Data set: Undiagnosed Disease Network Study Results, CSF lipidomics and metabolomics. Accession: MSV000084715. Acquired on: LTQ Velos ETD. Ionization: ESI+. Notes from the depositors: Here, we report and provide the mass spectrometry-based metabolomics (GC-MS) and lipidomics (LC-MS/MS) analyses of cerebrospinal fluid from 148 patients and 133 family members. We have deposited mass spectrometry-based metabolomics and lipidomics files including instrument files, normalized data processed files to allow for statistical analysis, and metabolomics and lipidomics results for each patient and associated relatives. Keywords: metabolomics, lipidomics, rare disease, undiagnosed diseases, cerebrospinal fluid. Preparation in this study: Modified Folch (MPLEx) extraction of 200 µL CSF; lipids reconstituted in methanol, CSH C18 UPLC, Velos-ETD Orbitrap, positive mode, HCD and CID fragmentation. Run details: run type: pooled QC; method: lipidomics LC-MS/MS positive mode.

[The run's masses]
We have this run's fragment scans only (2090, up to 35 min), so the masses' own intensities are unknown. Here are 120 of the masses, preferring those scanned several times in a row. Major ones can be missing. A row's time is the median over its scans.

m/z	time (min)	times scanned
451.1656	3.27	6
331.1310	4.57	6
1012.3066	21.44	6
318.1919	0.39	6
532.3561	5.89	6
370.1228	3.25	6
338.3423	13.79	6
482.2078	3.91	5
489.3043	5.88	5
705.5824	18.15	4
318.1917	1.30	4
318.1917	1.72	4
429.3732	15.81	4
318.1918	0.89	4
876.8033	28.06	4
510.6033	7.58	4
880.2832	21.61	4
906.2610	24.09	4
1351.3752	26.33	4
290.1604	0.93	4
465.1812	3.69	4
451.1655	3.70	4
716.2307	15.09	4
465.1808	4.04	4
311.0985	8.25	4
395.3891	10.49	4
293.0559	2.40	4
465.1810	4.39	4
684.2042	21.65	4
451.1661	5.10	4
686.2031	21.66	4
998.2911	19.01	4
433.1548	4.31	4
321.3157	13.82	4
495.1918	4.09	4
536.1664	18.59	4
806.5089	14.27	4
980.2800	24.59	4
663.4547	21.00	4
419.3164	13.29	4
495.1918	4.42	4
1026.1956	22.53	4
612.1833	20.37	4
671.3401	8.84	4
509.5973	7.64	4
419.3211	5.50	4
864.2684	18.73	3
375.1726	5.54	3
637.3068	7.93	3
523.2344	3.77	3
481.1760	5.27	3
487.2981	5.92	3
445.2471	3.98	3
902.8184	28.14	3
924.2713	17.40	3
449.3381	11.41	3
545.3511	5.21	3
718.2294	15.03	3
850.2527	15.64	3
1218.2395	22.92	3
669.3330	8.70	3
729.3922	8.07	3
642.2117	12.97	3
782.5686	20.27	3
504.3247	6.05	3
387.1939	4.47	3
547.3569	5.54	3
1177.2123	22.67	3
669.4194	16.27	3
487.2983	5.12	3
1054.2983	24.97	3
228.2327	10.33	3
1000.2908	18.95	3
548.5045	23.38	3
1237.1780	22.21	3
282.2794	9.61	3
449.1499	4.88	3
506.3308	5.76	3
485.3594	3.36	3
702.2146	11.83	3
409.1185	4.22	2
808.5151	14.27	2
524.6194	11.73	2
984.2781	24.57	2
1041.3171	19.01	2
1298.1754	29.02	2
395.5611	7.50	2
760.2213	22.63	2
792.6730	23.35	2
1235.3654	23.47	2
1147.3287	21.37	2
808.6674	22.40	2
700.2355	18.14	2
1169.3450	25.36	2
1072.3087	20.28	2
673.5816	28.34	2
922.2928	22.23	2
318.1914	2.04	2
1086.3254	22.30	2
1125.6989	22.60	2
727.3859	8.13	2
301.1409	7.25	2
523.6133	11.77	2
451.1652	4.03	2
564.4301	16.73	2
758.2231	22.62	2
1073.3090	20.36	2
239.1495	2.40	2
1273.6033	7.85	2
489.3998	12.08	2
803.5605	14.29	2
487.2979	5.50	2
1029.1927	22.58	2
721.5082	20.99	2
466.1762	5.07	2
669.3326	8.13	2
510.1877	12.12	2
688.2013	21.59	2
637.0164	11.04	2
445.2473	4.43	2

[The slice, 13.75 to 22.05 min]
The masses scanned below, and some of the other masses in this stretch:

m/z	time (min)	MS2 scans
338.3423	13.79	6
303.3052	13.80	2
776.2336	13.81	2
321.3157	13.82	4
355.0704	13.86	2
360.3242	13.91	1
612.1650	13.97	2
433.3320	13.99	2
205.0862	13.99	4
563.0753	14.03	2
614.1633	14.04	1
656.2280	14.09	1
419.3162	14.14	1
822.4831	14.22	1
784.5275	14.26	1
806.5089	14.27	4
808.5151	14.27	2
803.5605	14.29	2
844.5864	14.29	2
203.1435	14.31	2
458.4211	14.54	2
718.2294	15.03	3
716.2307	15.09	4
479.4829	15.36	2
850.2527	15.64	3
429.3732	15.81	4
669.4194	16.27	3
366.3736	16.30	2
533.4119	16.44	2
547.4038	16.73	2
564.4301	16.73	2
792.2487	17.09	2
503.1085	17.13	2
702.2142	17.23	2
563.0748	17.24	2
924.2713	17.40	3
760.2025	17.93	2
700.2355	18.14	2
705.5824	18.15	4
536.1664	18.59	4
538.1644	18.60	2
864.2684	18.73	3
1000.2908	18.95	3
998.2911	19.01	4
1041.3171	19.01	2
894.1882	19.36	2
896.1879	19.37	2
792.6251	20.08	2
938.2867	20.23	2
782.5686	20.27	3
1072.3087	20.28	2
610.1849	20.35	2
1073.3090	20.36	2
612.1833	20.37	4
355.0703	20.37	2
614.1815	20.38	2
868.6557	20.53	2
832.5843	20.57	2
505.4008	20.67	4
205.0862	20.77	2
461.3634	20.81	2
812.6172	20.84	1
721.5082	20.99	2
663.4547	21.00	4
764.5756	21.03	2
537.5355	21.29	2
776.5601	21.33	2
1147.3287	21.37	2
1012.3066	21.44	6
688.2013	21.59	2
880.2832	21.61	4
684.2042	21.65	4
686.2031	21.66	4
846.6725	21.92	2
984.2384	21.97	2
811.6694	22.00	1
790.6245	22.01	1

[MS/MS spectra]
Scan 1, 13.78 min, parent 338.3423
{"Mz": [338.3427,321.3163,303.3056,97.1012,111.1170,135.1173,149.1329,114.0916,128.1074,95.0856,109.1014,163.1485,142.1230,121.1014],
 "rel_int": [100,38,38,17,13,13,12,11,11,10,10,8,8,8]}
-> Lipid FA 22:1 amide (C22H43NO, [M+H]+), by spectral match. The chain is known only by its carbons and double bonds.
Peak formulas, by exact mass:
- m/z 97.1012 C7H13+
- m/z 109.1014 C8H13+
- m/z 111.1170 C8H15+
- m/z 114.0916 C6H12NO+
- m/z 121.1014 C9H13+
- m/z 128.1074 C7H14NO+
- m/z 135.1173 C10H15+
- m/z 142.1230 C8H16NO+
- m/z 149.1329 C11H17+
- m/z 163.1485 C12H19+
- m/z 303.3056 C22H39+
- m/z 321.3163 C22H41O+
- m/z 338.3427 C22H44NO+ (precursor)

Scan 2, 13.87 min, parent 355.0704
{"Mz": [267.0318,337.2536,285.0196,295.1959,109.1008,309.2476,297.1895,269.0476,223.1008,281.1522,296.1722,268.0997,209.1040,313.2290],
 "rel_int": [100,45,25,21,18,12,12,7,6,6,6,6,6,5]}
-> Likely siloxane background ion. A better scan would help confirm this. Confidence 0.93.

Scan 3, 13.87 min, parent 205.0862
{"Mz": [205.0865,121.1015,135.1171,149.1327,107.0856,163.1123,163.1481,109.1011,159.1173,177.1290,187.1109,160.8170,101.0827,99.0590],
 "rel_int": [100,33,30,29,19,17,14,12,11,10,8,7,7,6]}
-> Composition C12H13O3+; not identified further. A better scan would help confirm this.

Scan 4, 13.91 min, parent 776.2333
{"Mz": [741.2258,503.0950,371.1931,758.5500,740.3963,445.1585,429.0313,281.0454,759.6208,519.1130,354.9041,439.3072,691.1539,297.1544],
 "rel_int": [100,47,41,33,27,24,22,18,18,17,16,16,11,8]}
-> Likely siloxane background ion. A better scan would help confirm this. Confidence 0.93.

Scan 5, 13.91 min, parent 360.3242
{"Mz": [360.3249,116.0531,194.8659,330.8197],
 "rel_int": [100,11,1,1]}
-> Composition C22H43NNaO+; not identified further. This ion alone may not settle the call.

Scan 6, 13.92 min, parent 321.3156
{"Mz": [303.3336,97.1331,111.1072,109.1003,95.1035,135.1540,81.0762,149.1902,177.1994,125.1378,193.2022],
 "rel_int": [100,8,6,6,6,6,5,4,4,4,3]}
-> Comes out with scan 1, and the two masses fit one molecule, C22H43NO, as [M+H]+ there and [M+H-NH3]+ here. The ion is then C22H41O+.

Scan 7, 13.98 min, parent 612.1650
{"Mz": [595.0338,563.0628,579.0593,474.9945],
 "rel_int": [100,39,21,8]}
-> Likely siloxane background ion. A better scan would help confirm this. Confidence 0.93.

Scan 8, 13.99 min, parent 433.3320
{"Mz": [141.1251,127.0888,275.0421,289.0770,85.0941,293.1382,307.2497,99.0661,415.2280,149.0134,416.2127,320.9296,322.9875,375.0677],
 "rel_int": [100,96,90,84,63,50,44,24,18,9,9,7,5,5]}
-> Tentative composition C27H45O4+. A better scan would help confirm this. Much of the strong signal is not assigned to this ion.

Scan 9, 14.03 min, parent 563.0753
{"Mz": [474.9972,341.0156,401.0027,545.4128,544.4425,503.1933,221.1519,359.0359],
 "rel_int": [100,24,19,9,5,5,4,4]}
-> Likely siloxane background ion. A better scan would help confirm this. Confidence 0.93.

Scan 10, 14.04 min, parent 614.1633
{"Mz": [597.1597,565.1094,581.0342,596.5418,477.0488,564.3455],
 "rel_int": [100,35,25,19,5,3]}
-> Likely siloxane background ion. A better scan would help confirm this. Confidence 0.93.

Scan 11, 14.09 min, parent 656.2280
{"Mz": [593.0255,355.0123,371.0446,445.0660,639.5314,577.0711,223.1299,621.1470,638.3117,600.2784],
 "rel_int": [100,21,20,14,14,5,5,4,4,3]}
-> Likely siloxane background ion. A better scan would help confirm this. Confidence 0.93.

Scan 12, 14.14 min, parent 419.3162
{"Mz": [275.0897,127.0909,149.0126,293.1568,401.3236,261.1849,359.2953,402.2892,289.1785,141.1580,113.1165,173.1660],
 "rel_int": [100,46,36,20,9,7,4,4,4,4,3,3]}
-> Tentative composition C26H43O4+. A better scan would help confirm this. Much of the strong signal is not assigned to this ion.

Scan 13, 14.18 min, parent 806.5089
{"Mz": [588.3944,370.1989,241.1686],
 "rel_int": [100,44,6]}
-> Likely formula C48H69N3O6 ([M+Na]+, ion C48H69N3NaO6+). A better scan would help confirm this. Confidence 0.75.
Peak formulas, by exact mass:
- m/z 241.1686 C14H22N2Na+

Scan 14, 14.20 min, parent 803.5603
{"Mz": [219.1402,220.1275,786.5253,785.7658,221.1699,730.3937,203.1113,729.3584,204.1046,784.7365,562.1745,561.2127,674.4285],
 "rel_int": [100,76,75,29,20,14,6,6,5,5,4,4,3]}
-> Tentative composition C48H73N4O6+. What was isolated is the M+2 isotope of that ion.

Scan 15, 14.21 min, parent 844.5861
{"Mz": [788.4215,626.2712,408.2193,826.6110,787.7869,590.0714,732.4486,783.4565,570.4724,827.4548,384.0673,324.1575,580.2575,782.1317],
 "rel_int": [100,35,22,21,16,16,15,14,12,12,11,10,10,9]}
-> Tentative composition C49H83NO8P+. Much of the strong signal is not assigned to this ion.

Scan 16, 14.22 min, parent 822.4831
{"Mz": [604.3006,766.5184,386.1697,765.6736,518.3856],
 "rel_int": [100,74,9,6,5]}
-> Appears at about the same time as scan 13, and the two masses fit one molecule, C48H69N3O6, as [M+Na]+ there and [M+K]+ here. That would make the ion C48H69KN3O6+.

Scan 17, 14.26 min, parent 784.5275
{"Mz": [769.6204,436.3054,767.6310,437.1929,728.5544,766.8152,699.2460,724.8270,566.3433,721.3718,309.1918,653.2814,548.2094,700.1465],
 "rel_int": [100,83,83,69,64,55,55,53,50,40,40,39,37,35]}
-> Comes out with scan 13, and the two masses fit one molecule, C48H69N3O6, as [M+Na]+ there and [M+H]+ here. The ion is then C48H70N3O6+.

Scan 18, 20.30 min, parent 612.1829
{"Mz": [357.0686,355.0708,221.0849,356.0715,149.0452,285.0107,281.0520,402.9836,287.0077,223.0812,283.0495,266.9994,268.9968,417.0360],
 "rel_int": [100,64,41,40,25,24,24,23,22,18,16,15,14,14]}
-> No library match. Formula: undetermined. Low-mass fragments fit 149.0452 C5H9O5+.

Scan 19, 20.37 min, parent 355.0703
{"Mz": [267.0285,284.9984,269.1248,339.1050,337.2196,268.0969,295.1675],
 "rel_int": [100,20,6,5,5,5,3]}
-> Likely siloxane background ion. A better scan would help confirm this. Confidence 0.93.

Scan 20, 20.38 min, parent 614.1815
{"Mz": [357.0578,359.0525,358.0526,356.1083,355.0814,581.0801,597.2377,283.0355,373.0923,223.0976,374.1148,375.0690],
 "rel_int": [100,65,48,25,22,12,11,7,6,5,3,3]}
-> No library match. Ranked ion formulas (unconfirmed): C29H32N3O10S+, score 0.18.

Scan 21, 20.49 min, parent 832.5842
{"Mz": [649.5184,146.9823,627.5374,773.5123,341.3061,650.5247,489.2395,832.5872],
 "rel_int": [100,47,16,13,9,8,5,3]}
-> Tentatively the lipid PC 38:4 (C46H84NO8P, [M+Na]+). Confidence 0.50.
Peak formulas, by exact mass:
- m/z 146.9823 C2H5NaO4P+
- m/z 341.3061 C21H41O3+
- m/z 489.2395 C25H39NaO6P+
- m/z 627.5374 C41H71O4+
- m/z 773.5123 C43H75NaO8P+
- m/z 832.5872 C46H84NNaO8P+ (precursor)

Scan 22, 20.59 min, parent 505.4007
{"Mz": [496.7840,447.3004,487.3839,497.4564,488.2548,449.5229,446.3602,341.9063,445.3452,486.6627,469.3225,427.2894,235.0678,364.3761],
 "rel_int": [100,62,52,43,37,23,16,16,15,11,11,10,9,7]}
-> Tentative composition C30H53N2O4+. A better scan would help confirm this.

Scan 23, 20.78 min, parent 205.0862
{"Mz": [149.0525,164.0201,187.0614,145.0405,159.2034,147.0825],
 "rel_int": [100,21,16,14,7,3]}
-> Composition C12H13O3+; not identified further. A better scan would help confirm this. Much of the strong signal is not assigned to this ion.

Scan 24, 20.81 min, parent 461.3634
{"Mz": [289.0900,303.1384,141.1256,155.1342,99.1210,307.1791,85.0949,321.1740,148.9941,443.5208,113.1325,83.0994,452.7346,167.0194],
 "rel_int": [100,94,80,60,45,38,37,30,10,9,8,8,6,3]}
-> Composition C29H49O4+; not identified further. A better scan would help confirm this. Much of the strong signal is not assigned to this ion.

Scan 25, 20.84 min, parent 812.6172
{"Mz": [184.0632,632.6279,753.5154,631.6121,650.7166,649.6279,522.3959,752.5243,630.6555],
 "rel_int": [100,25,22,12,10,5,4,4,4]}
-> Composition C46H87NO8P+; not identified further. A better scan would help confirm this.

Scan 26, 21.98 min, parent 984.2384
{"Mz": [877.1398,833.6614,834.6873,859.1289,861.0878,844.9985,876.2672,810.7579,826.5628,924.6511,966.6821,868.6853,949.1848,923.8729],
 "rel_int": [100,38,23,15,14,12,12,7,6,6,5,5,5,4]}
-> Likely siloxane background ion. A better scan would help confirm this. Confidence 0.93.

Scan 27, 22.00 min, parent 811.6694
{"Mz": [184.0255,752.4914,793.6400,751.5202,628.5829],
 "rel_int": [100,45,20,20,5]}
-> Tentative composition C47H92N2O6P+. A better scan would help confirm this.

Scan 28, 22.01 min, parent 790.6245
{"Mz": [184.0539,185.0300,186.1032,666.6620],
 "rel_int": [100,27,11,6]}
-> Tentative composition C44H87NO8P+. What was isolated is the M+2 isotope of that ion.

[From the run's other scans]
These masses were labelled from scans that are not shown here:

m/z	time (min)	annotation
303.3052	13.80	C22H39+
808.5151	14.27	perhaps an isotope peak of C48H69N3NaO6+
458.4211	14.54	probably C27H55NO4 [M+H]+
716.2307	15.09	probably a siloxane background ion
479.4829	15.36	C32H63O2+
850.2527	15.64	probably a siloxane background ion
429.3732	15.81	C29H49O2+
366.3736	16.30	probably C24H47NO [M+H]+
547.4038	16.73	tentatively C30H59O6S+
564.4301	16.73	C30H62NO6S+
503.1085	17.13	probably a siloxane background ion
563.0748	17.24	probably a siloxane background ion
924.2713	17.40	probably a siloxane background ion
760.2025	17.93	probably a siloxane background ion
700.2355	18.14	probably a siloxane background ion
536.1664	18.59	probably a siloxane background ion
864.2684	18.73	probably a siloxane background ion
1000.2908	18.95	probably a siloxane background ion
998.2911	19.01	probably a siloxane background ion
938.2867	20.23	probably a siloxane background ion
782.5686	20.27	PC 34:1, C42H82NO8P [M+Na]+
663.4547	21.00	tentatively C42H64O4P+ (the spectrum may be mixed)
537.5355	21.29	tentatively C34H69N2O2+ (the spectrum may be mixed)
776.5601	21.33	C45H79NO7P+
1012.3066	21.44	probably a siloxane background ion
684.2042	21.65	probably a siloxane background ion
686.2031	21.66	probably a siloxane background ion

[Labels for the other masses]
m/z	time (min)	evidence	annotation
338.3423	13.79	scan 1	putatively FA 22:1 amide, C22H43NO [M+H]+, usually a lab contaminant
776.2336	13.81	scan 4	probably a siloxane background ion
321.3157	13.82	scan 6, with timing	probably [M+H-NH3]+ of the molecule that gives 338.3423 (putatively FA 22:1 amide), usually a lab contaminant
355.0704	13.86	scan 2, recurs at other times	probably a siloxane background ion (perhaps background, or a peak's tail)
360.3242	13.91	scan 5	probably C22H43NNaO+
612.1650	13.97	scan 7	probably a siloxane background ion
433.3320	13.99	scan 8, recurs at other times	tentatively C27H45O4+ (the spectrum may be mixed) (perhaps background, or a peak's tail)
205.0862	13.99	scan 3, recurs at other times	probably C12H13O3+ (perhaps background, or a peak's tail)
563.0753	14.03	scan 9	probably a siloxane background ion
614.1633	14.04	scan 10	probably a siloxane background ion
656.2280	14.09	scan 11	probably a siloxane background ion
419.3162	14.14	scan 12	tentatively C26H43O4+ (the spectrum may be mixed)
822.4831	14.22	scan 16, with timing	probably [M+K]+ of the molecule that gives 806.5089 (C48H69N3O6)
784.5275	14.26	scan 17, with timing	probably [M+H]+ of the molecule that gives 806.5089 (C48H69N3O6)
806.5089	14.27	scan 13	probably C48H69N3O6 [M+Na]+
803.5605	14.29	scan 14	perhaps an isotope peak of C48H73N4O6+
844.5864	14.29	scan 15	tentatively C49H83NO8P+ (the spectrum may be mixed)
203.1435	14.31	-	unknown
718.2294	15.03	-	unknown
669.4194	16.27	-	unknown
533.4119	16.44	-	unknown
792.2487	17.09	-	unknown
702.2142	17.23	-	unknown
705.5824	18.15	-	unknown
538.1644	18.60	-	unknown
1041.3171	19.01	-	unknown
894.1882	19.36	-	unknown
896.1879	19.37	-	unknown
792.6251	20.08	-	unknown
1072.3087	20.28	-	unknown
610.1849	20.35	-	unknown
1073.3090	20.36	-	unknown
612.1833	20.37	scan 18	unknown
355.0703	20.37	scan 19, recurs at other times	probably a siloxane background ion (perhaps background, or a peak's tail)
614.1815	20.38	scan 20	unknown
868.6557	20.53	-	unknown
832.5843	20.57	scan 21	tentatively PC 38:4, C46H84NO8P [M+Na]+
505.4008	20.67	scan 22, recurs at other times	tentatively C30H53N2O4+ (perhaps background, or a peak's tail)
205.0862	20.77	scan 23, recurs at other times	probably C12H13O3+ (the spectrum may be mixed) (perhaps background, or a peak's tail)
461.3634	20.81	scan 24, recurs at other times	probably C29H49O4+ (the spectrum may be mixed) (perhaps background, or a peak's tail)
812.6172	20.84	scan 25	probably C46H87NO8P+
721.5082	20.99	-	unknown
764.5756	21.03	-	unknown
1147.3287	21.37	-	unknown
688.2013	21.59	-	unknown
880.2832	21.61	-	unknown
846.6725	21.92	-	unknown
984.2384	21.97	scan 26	probably a siloxane background ion
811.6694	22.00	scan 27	tentatively C47H92N2O6P+
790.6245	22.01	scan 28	perhaps an isotope peak of C44H87NO8P+

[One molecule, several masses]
- At 13.79 min, 2 masses probably come from one molecule, putatively FA 22:1 amide (C22H43NO), usually a lab contaminant: 338.3423 [M+H]+ and 321.3157 [M+H-NH3]+.
- At 14.27 min, 3 masses probably come from one molecule, C48H69N3O6: 806.5089 [M+Na]+, 784.5275 [M+H]+ and 822.4831 [M+K]+.